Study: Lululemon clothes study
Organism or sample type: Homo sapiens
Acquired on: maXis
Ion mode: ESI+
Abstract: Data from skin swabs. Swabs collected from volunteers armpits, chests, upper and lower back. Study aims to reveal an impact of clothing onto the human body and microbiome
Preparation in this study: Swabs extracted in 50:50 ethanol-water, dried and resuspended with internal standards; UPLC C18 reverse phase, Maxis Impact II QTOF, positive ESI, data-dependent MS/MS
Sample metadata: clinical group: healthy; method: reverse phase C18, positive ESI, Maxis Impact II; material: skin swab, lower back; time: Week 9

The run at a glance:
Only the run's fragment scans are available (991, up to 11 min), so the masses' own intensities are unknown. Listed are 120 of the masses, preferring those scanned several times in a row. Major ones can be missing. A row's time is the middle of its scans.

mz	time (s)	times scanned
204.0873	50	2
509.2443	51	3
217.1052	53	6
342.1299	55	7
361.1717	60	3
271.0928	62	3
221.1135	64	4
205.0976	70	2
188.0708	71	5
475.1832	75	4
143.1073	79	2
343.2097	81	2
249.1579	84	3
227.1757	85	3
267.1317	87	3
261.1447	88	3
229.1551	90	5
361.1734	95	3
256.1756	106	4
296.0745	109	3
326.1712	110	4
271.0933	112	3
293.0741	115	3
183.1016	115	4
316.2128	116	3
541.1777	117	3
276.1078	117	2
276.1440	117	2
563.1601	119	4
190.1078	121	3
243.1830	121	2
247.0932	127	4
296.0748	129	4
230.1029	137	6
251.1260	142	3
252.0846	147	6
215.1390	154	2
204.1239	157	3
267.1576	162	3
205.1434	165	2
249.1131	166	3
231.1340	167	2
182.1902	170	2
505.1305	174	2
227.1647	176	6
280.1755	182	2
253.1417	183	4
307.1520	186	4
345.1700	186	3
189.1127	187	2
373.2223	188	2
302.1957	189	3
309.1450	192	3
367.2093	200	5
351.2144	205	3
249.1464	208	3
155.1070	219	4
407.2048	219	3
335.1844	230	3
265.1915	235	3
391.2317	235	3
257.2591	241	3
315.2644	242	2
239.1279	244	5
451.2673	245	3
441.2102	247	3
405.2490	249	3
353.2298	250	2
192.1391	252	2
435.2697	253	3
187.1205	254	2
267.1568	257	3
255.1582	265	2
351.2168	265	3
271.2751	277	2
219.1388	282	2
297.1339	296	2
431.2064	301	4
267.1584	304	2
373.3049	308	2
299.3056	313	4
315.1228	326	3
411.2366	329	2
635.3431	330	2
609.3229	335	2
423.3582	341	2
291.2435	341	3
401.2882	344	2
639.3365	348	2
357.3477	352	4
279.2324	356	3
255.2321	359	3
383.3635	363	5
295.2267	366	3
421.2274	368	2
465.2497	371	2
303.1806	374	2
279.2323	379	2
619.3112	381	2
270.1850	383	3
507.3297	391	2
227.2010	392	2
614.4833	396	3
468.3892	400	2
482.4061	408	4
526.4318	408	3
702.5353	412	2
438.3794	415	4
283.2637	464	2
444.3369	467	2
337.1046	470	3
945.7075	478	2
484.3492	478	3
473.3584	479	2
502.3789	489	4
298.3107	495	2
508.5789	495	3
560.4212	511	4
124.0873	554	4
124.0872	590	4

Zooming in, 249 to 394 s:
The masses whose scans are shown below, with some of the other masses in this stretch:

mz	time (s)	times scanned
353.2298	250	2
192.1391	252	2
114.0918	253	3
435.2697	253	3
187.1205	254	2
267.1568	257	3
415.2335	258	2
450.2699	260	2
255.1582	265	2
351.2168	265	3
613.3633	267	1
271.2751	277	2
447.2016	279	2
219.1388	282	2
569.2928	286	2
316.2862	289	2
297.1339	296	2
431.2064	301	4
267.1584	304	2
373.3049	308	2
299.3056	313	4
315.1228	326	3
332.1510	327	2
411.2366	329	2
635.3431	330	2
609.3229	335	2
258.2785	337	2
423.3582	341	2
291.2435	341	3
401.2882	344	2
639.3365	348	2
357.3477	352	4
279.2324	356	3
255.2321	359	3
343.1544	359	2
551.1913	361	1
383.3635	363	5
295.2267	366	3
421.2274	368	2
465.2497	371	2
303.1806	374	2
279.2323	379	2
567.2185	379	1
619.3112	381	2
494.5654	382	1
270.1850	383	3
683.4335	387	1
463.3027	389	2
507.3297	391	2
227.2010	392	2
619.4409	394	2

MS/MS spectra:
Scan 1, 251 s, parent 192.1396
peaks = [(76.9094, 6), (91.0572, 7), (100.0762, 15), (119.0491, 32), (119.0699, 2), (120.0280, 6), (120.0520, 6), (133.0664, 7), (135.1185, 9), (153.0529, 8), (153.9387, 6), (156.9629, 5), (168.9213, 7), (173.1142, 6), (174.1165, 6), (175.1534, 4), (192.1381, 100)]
C12H18NO+; most likely C12H17NO as [M+H]+. No structure assigned.

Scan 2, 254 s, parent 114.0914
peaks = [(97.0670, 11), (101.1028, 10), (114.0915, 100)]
Best ion formula, uncertain: C6H12NO+. A better scan would help confirm this.

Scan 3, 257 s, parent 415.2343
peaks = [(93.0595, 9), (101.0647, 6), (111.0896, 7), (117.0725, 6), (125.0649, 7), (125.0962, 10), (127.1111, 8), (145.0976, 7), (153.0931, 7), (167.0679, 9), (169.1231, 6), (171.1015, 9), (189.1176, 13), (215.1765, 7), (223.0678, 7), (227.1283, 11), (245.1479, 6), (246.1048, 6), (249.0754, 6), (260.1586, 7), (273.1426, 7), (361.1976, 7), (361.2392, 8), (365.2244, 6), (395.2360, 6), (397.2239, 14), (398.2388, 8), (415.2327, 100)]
Best ion formula, uncertain: C21H35O8+. This ion alone may not settle the call.

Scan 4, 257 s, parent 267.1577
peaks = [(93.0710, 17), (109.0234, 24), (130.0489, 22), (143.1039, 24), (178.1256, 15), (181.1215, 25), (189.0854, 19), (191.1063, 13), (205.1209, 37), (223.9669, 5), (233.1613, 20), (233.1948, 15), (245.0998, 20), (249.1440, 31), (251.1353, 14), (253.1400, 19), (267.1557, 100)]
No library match. No confident formula. By mass alone: 93.0710 C7H9+.

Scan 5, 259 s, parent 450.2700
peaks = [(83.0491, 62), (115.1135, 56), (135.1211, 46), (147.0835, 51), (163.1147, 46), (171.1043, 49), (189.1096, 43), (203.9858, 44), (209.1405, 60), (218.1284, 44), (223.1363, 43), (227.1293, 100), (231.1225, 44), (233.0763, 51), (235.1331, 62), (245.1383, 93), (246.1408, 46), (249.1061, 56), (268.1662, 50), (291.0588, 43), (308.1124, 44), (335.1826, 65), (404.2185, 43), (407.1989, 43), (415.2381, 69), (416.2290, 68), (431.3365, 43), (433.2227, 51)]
Ion formula C21H40NO9+; adduct and structure open. A better scan would help confirm this. Confidence 0.96.
Peak assignments: 416.2290 = C20H34NO8+; 335.1826 = C19H27O5+; 245.1383 = C12H21O5+; 235.1331 = C14H19O3+; 231.1225 = C11H19O5+; 227.1293 = C12H19O4+; 115.1135 = C7H15O+; 83.0491 = C5H7O+

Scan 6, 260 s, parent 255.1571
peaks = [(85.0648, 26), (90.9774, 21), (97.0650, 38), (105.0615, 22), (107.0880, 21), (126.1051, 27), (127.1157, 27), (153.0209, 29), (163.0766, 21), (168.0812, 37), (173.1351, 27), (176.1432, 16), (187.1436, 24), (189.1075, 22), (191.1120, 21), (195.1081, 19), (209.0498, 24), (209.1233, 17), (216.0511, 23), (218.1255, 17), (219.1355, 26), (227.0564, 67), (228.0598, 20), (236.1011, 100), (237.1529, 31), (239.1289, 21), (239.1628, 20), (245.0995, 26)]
Best ion formula, uncertain: C14H23O4+. A better scan would help confirm this. Some main peaks are unassigned, so the spectrum may be mixed.

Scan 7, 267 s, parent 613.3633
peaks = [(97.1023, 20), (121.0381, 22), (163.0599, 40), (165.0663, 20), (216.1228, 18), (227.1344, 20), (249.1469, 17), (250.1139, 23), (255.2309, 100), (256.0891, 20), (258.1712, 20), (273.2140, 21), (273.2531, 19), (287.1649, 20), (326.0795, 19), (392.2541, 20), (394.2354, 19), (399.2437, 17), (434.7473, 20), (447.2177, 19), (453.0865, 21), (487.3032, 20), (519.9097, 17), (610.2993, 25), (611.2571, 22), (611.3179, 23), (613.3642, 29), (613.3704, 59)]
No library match. No confident formula. By mass alone: 97.1023 C7H13+.

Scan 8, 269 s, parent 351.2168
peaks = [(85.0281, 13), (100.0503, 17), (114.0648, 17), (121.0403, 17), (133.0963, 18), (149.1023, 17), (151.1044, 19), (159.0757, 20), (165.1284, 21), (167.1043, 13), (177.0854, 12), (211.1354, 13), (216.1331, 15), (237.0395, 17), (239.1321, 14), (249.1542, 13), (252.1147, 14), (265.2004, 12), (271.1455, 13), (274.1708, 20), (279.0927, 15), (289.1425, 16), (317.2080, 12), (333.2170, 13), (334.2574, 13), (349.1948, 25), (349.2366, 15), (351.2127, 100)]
Best ion formula, uncertain: C20H31O5+. A better scan would help confirm this. Some main peaks are unassigned, so the spectrum may be mixed.

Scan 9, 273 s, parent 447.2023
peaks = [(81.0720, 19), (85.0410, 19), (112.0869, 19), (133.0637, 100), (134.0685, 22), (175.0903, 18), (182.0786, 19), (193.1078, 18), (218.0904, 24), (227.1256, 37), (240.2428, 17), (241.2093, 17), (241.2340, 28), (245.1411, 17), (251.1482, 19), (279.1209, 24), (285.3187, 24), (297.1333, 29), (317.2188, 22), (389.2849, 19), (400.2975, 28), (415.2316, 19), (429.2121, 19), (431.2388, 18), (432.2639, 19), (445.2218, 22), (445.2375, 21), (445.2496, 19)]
Best ion formula, uncertain: C24H31O8+. A better scan would help confirm this.

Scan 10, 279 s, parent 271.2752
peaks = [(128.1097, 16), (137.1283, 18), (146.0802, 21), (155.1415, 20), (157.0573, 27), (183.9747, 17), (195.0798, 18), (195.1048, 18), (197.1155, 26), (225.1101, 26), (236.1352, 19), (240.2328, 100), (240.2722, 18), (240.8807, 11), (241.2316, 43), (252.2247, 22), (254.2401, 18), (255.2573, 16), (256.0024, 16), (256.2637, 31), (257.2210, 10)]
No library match. No confident formula. Neutral losses: CH5N to 240.2328.

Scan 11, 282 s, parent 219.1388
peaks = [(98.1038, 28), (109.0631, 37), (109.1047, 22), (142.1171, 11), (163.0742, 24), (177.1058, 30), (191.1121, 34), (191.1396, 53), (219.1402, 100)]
Best ion formula, uncertain: C14H19O2+. A better scan would help confirm this.

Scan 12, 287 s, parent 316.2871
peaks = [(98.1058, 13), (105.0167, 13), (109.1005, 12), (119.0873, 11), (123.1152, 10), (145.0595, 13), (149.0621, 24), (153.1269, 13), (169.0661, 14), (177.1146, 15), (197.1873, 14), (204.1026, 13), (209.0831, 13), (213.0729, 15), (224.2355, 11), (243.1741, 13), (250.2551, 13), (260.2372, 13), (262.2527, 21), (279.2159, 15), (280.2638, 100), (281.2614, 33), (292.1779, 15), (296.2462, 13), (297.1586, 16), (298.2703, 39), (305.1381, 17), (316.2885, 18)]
Ion formula C18H38NO3+; adduct and structure open. A better scan would help confirm this. Some main peaks are unassigned, so the spectrum may be mixed.

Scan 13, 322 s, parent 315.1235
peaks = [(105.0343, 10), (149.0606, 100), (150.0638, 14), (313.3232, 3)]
[M+H]+ of C18H18O5, probably Diethylene glycol dibenzoate, O=C(OCCOCCOC(=O)c1ccccc1)c1ccccc1. Confidence 0.89.
Candidates for C18H18O5 [M+H]+, with the chance of each: Diethylene glycol dibenzoate, O=C(OCCOCCOC(=O)c1ccccc1)c1ccccc1, p=0.89; none of these, p=0.11
Peak assignments: 149.0606 = C9H9O2+ (C9H10O3 lost); 105.0343 = C7H5O+ benzoyl

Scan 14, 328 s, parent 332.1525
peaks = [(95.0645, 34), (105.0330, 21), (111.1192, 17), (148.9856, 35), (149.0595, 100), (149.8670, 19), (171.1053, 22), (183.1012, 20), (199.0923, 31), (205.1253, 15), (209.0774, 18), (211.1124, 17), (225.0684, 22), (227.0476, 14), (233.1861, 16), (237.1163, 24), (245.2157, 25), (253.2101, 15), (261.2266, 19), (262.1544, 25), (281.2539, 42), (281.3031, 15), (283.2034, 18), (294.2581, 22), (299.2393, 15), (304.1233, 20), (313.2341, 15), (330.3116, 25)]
Elutes with scan 13, and the two masses fit one molecule, C18H18O5, as [M+H]+ there and [M+NH4]+ here. The ion is then C18H22NO5+.

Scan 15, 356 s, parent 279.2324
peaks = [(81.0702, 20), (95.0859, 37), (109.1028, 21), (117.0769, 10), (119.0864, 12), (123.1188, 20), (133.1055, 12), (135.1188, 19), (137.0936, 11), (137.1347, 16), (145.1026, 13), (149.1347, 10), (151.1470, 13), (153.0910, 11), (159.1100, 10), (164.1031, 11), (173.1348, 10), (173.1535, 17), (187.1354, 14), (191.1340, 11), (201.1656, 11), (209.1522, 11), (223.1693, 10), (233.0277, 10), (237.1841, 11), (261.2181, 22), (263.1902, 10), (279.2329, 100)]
Ion formula C18H31O2+; adduct and structure open. Confidence 0.99.
Peak assignments: 279.2329 = C18H31O2+ precursor; 237.1841 = C15H25O2+ (C3H6 lost); 223.1693 = C14H23O2+ (C4H8 lost); 209.1522 = C13H21O2+ (C5H10 lost); 201.1656 = C15H21+; 173.1535 = C10H21O2+ (C8H10 lost); 153.0910 = C9H13O2+ (C9H18 lost); 151.1470 = C11H19+ (C7H12O2 lost); 145.1026 = C11H13+; 135.1188 = C10H15+ (C8H16O2 lost); 123.1188 = C9H15+ (C9H16O2 lost); 119.0864 = C9H11+ (C9H20O2 lost); 109.1028 = C8H13+ (C10H18O2 lost); 95.0859 = C7H11+ (C11H20O2 lost); 81.0702 = C6H9+ (C12H22O2 lost)

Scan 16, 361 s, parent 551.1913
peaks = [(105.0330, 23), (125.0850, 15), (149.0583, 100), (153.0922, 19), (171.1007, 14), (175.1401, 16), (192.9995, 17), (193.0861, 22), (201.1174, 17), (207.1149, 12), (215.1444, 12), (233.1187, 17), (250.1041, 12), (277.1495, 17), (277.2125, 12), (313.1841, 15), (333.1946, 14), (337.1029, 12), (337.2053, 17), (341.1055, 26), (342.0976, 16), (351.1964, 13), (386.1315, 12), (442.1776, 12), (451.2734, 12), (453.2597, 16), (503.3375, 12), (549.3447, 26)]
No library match. Tentative formulas, best first: C22H35N2O12S+, score 0.09.

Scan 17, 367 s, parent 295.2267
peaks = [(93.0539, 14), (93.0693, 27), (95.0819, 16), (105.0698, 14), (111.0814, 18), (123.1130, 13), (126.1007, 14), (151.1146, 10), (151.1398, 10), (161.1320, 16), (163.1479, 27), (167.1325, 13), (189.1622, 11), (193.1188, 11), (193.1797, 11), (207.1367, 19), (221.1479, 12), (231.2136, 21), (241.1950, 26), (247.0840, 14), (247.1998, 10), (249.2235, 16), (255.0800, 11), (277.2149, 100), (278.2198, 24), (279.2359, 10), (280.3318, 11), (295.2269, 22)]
Ion formula C18H31O3+; adduct and structure open. Confidence 1.00.
Peak assignments: 295.2269 = C18H31O3+ precursor; 277.2149 = C18H29O2+ (H2O lost); 249.2235 = C17H29O+ (CH2O2 lost); 241.1950 = C18H25+ (3 H2O lost); 231.2136 = C17H27+ (CH2O2 + H2O lost); 207.1367 = C13H19O2+ (C5H12O lost); 189.1622 = C14H21+ (C4H10O3 lost); 163.1479 = C12H19+ (C6H12O3 lost); 161.1320 = C12H17+ (C6H14O3 lost); 111.0814 = C7H11O+ (C11H20O2 lost); 105.0698 = C8H9+ (C10H22O3 lost); 93.0693 = C7H9+; 93.0539 = C3H9O3+

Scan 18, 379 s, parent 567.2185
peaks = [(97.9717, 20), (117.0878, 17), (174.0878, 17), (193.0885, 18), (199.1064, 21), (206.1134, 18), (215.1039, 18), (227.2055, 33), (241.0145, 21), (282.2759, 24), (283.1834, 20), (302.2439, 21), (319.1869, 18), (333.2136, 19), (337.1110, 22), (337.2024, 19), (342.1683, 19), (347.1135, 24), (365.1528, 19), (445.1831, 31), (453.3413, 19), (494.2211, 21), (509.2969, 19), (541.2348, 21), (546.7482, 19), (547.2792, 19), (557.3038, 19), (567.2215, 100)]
Best ion formula, uncertain: C29H36NaO10+. This spectrum alone may not be enough to confirm it. Some main peaks are unassigned, so the spectrum may be mixed.

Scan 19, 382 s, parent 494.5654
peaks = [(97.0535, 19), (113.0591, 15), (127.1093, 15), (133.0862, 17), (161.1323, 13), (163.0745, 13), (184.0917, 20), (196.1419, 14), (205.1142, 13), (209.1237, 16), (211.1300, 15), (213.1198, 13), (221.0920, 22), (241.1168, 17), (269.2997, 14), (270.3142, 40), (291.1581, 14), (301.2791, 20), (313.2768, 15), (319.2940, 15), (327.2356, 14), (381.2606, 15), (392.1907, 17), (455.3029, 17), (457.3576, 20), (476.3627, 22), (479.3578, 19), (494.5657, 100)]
Best ion formula, uncertain: C34H72N+. Some main peaks are unassigned, so the spectrum may be mixed.

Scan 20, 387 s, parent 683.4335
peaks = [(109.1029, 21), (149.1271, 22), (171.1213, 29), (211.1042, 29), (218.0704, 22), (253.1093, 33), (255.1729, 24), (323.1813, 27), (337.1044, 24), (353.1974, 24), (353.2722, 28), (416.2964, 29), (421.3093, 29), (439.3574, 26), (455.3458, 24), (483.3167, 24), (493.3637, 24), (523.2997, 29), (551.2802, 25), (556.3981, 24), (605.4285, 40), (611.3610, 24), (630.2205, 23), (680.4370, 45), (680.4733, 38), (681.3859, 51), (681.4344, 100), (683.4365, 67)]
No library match. No confident formula. By mass alone: 149.1271 C6H17N2O2+, 109.1029 C8H13+.

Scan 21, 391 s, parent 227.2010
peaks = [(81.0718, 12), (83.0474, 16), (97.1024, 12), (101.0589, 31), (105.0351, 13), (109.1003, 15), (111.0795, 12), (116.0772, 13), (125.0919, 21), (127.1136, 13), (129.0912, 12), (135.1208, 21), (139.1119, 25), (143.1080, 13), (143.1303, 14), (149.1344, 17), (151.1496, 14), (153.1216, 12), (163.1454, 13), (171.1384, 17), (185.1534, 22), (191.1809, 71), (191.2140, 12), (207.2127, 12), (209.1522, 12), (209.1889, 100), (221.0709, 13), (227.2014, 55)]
Ion formula C14H27O2+; adduct and structure open. Confidence 0.97.
Candidates for C14H26O2 [M+H]+, with the chance of each: gamma-Tetradecalactone, CCCCCCCCCCC1CCC(=O)O1, p=0.19; delta-Tetradecalactone, CCCCCCCCCC1CCCC(=O)O1, p=0.12; 5-(5-methylnonyl)oxolan-2-one, CCCCC(C)CCCCC1CCC(=O)O1, p=0.04; none of these, p=0.65
Peak assignments: 227.2014 = C14H27O2+ precursor; 209.1889 = C14H25O+ (H2O lost); 191.1809 = C14H23+ (2 H2O lost); 185.1534 = C11H21O2+ (C3H6 lost); 171.1384 = C10H19O2+ (C4H8 lost); 151.1496 = C11H19+ (C3H8O2 lost); 149.1344 = C11H17+; 143.1080 = C8H15O2+ (C6H12 lost); 139.1119 = C9H15O+ (C5H12O lost); 129.0912 = C7H13O2+ (C7H14 lost); 127.1136 = C8H15O+ (C6H12O lost); 111.0795 = C7H11O+ (C7H16O lost); 109.1003 = C8H13+ (C6H14O2 lost); 101.0589 = C5H9O2+ (C9H18 lost); 97.1024 = C7H13+ (C7H14O2 lost); 83.0474 = C5H7O+ (C9H20O lost); 81.0718 = C6H9+ (C8H18O2 lost)

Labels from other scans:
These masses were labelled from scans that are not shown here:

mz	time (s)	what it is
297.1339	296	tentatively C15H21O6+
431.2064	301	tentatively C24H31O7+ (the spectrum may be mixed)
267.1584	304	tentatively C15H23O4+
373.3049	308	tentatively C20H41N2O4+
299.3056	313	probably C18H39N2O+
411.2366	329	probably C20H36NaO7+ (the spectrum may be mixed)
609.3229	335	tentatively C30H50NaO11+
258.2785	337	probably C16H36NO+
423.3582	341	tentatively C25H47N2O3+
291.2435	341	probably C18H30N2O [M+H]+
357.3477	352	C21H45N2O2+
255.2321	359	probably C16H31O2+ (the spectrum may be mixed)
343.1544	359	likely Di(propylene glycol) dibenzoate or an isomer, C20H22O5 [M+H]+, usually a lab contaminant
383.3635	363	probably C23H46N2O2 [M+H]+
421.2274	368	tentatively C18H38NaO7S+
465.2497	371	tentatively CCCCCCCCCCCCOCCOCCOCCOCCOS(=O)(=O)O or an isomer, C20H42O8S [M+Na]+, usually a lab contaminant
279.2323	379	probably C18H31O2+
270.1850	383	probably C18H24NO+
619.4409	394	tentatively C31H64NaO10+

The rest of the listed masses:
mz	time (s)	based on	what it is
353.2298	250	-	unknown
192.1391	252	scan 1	probably C12H17NO [M+H]+
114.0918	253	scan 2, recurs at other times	tentatively C6H12NO+ (perhaps background, or a peak's tail)
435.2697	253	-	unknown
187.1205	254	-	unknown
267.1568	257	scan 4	unknown
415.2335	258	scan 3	tentatively C21H35O8+
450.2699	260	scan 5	probably C21H40NO9+
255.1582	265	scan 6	tentatively C14H23O4+ (the spectrum may be mixed)
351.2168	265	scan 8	tentatively C20H31O5+ (the spectrum may be mixed)
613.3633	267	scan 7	unknown
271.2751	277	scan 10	unknown
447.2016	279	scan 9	tentatively C24H31O8+
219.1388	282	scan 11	tentatively C14H19O2+
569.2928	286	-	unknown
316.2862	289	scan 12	probably C18H38NO3+ (the spectrum may be mixed)
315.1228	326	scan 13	likely Diethylene glycol dibenzoate, C18H18O5 [M+H]+, usually a lab contaminant
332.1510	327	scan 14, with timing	probably [M+NH4]+ of the molecule that gives 315.1228 (likely Diethylene glycol dibenzoate), usually a lab contaminant
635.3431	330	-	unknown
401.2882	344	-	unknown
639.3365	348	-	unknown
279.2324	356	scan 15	C18H31O2+
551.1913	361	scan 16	unknown
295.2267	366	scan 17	C18H31O3+
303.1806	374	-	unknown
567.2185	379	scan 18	tentatively C29H36NaO10+ (the spectrum may be mixed)
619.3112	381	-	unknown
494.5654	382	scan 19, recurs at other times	tentatively C34H72N+ (the spectrum may be mixed) (perhaps background, or a peak's tail)
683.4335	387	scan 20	unknown
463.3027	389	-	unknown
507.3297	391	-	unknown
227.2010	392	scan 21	C14H27O2+

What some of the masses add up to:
- At 326 s, 2 masses probably come from one molecule, likely Diethylene glycol dibenzoate (C18H18O5), usually a lab contaminant: 315.1228 [M+H]+ and 332.1510 [M+NH4]+.